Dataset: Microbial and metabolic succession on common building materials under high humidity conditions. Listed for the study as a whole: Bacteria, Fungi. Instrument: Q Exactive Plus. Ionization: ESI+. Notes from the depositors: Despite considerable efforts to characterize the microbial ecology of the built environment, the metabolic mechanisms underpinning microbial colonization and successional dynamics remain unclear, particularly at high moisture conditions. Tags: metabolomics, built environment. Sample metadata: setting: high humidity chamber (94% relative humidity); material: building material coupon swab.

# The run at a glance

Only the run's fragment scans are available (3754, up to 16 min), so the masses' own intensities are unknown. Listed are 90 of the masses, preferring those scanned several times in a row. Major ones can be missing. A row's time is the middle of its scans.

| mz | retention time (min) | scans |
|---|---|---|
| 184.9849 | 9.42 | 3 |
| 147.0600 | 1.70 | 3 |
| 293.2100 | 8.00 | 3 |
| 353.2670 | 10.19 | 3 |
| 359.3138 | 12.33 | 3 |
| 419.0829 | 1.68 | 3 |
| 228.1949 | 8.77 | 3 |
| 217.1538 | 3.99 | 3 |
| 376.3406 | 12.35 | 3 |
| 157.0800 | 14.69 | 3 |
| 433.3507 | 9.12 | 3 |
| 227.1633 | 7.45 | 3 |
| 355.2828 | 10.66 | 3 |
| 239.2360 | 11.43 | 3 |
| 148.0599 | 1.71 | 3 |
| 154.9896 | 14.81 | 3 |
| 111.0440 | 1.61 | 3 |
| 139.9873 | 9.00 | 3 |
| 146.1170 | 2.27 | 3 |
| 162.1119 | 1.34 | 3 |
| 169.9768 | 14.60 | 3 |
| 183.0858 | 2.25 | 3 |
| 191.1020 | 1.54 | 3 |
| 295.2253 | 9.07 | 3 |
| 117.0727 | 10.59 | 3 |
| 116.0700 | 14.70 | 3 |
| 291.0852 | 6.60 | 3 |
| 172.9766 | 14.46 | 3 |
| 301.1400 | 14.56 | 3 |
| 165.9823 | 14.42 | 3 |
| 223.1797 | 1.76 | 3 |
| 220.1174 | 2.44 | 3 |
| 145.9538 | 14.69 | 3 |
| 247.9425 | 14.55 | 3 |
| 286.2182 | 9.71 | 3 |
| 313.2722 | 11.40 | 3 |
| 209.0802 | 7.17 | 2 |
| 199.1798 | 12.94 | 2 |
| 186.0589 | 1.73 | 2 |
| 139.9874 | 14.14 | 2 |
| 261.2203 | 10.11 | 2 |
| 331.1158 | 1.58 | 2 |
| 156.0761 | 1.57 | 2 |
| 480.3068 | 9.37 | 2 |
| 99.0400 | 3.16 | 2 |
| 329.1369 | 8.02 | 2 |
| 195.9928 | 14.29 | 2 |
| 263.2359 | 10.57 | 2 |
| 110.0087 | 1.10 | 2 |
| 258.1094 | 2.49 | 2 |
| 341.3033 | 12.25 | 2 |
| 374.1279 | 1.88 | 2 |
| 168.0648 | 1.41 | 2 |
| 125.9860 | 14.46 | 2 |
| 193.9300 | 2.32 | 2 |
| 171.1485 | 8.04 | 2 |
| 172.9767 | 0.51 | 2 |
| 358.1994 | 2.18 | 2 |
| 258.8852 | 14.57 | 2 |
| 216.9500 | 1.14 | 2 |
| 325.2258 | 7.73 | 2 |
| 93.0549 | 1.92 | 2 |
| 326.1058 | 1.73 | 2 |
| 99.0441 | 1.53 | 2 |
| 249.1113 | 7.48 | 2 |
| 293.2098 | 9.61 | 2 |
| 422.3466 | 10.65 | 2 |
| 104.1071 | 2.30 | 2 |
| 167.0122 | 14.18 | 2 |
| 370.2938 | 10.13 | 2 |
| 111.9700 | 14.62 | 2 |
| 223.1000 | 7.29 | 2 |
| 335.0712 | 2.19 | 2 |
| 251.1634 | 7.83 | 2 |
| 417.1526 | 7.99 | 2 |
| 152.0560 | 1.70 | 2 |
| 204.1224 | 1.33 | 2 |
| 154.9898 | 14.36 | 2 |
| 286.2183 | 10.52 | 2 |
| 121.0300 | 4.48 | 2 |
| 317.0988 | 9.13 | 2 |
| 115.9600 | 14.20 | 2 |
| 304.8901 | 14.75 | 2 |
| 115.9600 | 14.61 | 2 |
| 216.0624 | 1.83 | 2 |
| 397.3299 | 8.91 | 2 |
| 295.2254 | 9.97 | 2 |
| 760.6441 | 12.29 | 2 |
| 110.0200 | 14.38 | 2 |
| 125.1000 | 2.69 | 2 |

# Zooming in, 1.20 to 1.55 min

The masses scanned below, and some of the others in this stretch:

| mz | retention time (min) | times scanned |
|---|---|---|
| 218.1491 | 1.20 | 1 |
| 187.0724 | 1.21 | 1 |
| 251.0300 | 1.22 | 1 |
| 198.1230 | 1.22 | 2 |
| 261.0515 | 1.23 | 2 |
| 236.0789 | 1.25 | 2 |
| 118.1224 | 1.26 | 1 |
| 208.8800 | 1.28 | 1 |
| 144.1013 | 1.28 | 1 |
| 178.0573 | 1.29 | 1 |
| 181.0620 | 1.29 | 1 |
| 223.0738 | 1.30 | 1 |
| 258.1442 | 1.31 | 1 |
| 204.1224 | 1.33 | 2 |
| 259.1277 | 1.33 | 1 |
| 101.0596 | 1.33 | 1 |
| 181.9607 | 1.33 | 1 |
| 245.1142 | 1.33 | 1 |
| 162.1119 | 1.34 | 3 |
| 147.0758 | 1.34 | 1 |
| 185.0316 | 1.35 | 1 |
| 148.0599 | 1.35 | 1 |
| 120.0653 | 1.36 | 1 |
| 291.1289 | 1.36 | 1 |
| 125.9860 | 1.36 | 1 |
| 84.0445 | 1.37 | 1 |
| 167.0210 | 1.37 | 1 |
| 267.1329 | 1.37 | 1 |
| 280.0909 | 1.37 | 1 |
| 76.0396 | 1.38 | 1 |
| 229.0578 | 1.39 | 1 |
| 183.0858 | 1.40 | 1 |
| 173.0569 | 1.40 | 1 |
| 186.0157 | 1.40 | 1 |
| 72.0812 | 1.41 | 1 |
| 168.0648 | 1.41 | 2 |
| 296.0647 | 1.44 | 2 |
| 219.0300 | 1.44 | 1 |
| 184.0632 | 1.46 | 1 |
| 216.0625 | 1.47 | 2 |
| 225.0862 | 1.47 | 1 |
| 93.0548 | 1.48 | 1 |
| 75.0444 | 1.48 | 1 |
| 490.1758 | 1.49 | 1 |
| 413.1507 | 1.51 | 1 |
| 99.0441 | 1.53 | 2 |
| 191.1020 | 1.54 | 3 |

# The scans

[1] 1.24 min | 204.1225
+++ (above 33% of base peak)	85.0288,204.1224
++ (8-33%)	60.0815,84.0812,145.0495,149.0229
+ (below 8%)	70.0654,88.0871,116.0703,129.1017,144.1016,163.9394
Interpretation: Fragment formulas: 85.0288 C4H5O2+, 60.0815 C3H10N+. Level 3: C9H18NO4 | [M]+ | Acetylcarnitine or isomer | CC(=O)OC(CC(=O)O)C[N+](C)(C)C In shorthand, CAR 2:0. (Lipids and lipid-like molecules / Fatty Acyls)

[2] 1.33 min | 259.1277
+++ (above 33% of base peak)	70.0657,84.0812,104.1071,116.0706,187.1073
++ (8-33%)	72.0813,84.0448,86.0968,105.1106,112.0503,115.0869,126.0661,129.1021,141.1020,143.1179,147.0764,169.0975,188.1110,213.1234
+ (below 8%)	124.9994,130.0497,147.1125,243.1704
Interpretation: Peaks explained: 187.1073 C8H15N2O3+, 104.1071 C5H14NO+, 70.0657 C4H8N+. Ion C11H19N2O5+, likely [M+H]+ of C11H18N2O5; structure open. (p = 0.80) Class: Carboxylic acids and derivatives.

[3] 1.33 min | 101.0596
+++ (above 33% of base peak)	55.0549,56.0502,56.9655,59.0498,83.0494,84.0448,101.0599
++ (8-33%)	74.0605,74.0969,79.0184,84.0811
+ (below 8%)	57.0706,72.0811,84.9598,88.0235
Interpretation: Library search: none. No formula scored well. Neutral losses: H2O to 83.0494, C2H2O to 59.0498, CH2O2 to 55.0549. Low-mass fragments fit 83.0494 C5H7O+, 59.0498 C3H7O+, 57.0706 C4H9+, 56.0502 C3H6N+, 55.0549 C4H7+.

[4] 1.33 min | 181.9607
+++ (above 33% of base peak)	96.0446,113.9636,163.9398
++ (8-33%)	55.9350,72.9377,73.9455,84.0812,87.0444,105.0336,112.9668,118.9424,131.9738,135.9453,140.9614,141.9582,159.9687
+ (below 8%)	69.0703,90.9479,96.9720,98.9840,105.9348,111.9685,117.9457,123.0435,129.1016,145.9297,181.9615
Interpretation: Reads as inorganic or metal-containing ion. (p = 0.80)

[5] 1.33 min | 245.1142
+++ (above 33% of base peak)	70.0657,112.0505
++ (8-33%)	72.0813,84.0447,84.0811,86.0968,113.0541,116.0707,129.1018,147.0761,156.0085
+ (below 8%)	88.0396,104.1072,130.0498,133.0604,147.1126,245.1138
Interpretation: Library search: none. No formula scored well. Low-mass fragments fit 116.0707 C5H10NO2+, 86.0968 C5H12N+, 84.0811 C5H10N+, 72.0813 C4H10N+, 70.0657 C4H8N+. Often a marker: 84.0811 (lysine or pipecolate immonium), 70.0657 (proline immonium); isomers are possible.

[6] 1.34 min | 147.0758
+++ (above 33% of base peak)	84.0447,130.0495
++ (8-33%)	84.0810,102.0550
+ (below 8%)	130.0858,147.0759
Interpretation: Assigned ions: 130.0495 C5H8NO3+, 84.0447 C4H6NO+. Putatively Glutamine (C5H10N2O3, [M+H]+): N=C(O)CCC(N)C(=O)O Stereochemistry is not determined. (Carboxylic acids and derivatives)

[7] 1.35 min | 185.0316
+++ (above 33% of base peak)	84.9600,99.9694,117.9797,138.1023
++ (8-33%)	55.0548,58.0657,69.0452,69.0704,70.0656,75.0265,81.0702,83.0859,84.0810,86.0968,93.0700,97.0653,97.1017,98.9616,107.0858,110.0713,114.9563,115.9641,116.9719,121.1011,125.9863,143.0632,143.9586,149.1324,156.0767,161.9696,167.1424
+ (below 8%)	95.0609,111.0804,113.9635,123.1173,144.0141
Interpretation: Appears at about the same time as scan 6, and together they fit one molecule, C5H10N2O3, as [M+H]+ there and [M+K]+ here. The ion is then C5H10KN2O3+.

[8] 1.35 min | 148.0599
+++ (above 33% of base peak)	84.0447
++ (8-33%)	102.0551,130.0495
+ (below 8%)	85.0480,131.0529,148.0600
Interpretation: Losses: H2O (water) to 130.0495, CH2O2 (formic acid (or H2O + CO)) to 102.0551. C5H9NO4, seen as [M+H]+. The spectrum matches glutamic acid, NC(CCC(=O)O)C(=O)O (MSI level 2). Compound class: Organic acids and derivatives / Carboxylic acids and derivatives.

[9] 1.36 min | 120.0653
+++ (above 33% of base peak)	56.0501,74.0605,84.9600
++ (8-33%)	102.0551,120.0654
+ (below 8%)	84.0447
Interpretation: The precursor loses H2O (water) to 102.0551, H4O2 (two waters) to 84.0447, CH2O2 (formic acid (or H2O + CO)) to 74.0605. Neutral formula C4H9NO3 ([M+H]+); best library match threonine, SMILES CC(O)C(N)C(=O)O. Ambiguous: Homoserine (NC(CCO)C(=O)O) fits too. Compound class: Organic acids and derivatives > Carboxylic acids and derivatives.

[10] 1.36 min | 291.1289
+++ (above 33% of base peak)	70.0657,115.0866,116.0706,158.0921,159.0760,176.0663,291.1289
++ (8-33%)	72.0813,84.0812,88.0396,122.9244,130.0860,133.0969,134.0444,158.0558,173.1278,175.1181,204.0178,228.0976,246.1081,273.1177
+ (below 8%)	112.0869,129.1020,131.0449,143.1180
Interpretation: Peaks explained: 116.0706 C5H10NO2+, 70.0657 C4H8N+. [M+H]+ of C10H18N4O6: Argininosuccinic acid, N=C(NCCCC(N)C(=O)O)NC(CC(=O)O)C(=O)O. (p = 0.98). Class: Carboxylic acids and derivatives.
Chance of each structure for C10H18N4O6 [M+H]+:
- 0.98 Argininosuccinic acid, N=C(NCCCC(N)C(=O)O)NC(CC(=O)O)C(=O)O
- 0.02 something else

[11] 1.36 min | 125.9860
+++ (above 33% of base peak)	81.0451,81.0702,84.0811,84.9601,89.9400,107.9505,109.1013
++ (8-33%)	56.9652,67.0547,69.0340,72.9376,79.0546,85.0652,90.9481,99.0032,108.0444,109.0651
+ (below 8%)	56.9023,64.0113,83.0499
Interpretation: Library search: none. No formula scored well. Neutral losses: H2O + NH3 to 90.9481.

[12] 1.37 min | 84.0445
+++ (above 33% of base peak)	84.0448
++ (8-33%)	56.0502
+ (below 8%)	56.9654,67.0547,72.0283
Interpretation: Ion formula C4H6NO+; adduct and structure open. A better scan would help confirm this. (p = 0.98)

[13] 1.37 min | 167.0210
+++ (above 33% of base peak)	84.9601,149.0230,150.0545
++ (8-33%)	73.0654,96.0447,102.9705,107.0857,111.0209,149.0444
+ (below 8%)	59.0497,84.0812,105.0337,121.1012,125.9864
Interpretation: Probably not a sample metabolite as such: calcium adduct ion, CaC2H8N4ONa+. (p = 0.55)

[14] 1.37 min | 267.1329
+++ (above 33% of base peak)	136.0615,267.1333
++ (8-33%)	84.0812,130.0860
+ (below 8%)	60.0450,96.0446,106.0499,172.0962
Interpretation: Ion formula probably C13H19N2O4+. A better scan would help confirm this.

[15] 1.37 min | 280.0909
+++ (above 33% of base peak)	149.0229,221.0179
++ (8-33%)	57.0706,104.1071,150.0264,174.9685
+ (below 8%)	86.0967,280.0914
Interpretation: Peaks explained: 221.0179 C5H11NaO6P+, 104.1071 C5H14NO+, 86.0967 C5H12N+, 57.0706 C4H9+. Likely Glycero-3-phosphocholine, C[N+](C)(C)CCOP(=O)([O-])OCC(O)CO (C8H20NO6P, [M+Na]+).

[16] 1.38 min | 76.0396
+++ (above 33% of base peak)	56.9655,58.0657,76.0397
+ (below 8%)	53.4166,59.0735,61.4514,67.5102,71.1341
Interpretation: Ion formula probably C2H6NO2+. Some main peaks are unassigned, so the spectrum may be mixed.

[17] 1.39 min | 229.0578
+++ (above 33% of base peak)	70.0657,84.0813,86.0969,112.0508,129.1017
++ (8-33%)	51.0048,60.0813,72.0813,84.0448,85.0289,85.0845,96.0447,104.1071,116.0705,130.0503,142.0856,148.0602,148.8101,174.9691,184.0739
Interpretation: Ion formula probably C7H14KN2O4+. Another ion of the same compound would help confirm this. (p = 0.68)

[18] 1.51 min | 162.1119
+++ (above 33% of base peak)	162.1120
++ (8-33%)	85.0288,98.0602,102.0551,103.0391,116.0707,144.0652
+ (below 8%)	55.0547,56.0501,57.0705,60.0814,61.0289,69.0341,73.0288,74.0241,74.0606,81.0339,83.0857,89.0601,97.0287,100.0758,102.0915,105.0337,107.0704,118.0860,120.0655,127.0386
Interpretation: Ion formula C7H16NO3+; adduct and structure open. A better scan would help confirm this. (p = 0.98)

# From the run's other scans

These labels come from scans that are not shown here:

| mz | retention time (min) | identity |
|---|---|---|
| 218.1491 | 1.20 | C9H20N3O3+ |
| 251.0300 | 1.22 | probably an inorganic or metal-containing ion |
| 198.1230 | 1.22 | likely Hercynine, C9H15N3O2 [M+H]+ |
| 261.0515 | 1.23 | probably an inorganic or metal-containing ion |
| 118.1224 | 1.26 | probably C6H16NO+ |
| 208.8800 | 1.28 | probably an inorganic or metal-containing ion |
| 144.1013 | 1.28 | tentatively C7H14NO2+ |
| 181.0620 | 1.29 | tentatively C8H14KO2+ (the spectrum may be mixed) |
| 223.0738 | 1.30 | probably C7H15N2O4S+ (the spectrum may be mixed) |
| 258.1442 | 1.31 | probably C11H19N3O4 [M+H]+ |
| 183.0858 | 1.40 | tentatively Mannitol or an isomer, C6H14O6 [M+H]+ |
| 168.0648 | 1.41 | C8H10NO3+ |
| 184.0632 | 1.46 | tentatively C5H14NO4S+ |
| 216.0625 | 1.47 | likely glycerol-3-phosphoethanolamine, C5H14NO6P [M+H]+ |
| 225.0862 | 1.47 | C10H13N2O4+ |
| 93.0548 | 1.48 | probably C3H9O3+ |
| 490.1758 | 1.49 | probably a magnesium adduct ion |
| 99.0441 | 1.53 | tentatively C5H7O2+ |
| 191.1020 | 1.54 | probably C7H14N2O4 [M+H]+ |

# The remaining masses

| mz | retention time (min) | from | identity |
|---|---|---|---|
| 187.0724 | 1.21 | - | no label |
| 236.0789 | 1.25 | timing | probably [M+K]+ of the molecule that gives 198.1230 (likely Hercynine) |
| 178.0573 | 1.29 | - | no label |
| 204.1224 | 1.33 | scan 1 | tentatively Acetylcarnitine or an isomer, C9H18NO4 [M]+ |
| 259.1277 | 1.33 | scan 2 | probably C11H18N2O5 [M+H]+ |
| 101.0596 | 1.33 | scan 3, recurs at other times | no label (perhaps background, or a peak's tail) |
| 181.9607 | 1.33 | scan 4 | probably an inorganic or metal-containing ion |
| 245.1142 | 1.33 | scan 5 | no label |
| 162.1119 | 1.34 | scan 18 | probably C7H16NO3+ |
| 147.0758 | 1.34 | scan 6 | putatively Glutamine, C5H10N2O3 [M+H]+ |
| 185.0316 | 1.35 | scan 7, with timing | probably [M+K]+ of the molecule that gives 147.0758 (putatively Glutamine) |
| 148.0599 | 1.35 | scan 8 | putatively glutamic acid, C5H9NO4 [M+H]+ |
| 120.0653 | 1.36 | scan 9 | putatively threonine or an isomer, C4H9NO3 [M+H]+ |
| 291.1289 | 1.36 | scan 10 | Argininosuccinic acid, C10H18N4O6 [M+H]+ |
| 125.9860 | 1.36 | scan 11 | no label |
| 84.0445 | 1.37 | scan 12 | probably C4H6NO+ |
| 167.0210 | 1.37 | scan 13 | probably a calcium adduct ion |
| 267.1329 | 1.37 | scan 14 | tentatively C13H19N2O4+ |
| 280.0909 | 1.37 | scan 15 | likely Glycero-3-phosphocholine, C8H20NO6P [M+Na]+ |
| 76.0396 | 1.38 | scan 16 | tentatively C2H6NO2+ (the spectrum may be mixed) |
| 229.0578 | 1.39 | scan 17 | tentatively C7H14KN2O4+ |
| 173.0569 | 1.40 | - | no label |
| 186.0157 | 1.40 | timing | probably [M+K]+ of the molecule that gives 148.0599 (putatively glutamic acid) |
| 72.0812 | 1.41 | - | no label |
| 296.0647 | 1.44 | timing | probably [M+K]+ of the molecule that gives 280.0909 (likely Glycero-3-phosphocholine) |
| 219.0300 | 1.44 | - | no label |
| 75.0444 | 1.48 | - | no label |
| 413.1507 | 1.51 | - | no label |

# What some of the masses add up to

- At 1.22 min, 2 masses probably come from one molecule, likely Hercynine (C9H15N3O2): 198.1230 [M+H]+ and 236.0789 [M+K]+.
- At 1.34 min, 2 masses probably come from one molecule, putatively Glutamine (C5H10N2O3): 147.0758 [M+H]+ and 185.0316 [M+K]+.
- At 1.35 min, 2 masses probably come from one molecule, putatively glutamic acid (C5H9NO4): 148.0599 [M+H]+ and 186.0157 [M+K]+.
- At 1.37 min, 2 masses probably come from one molecule, likely Glycero-3-phosphocholine (C8H20NO6P): 280.0909 [M+Na]+ and 296.0647 [M+K]+.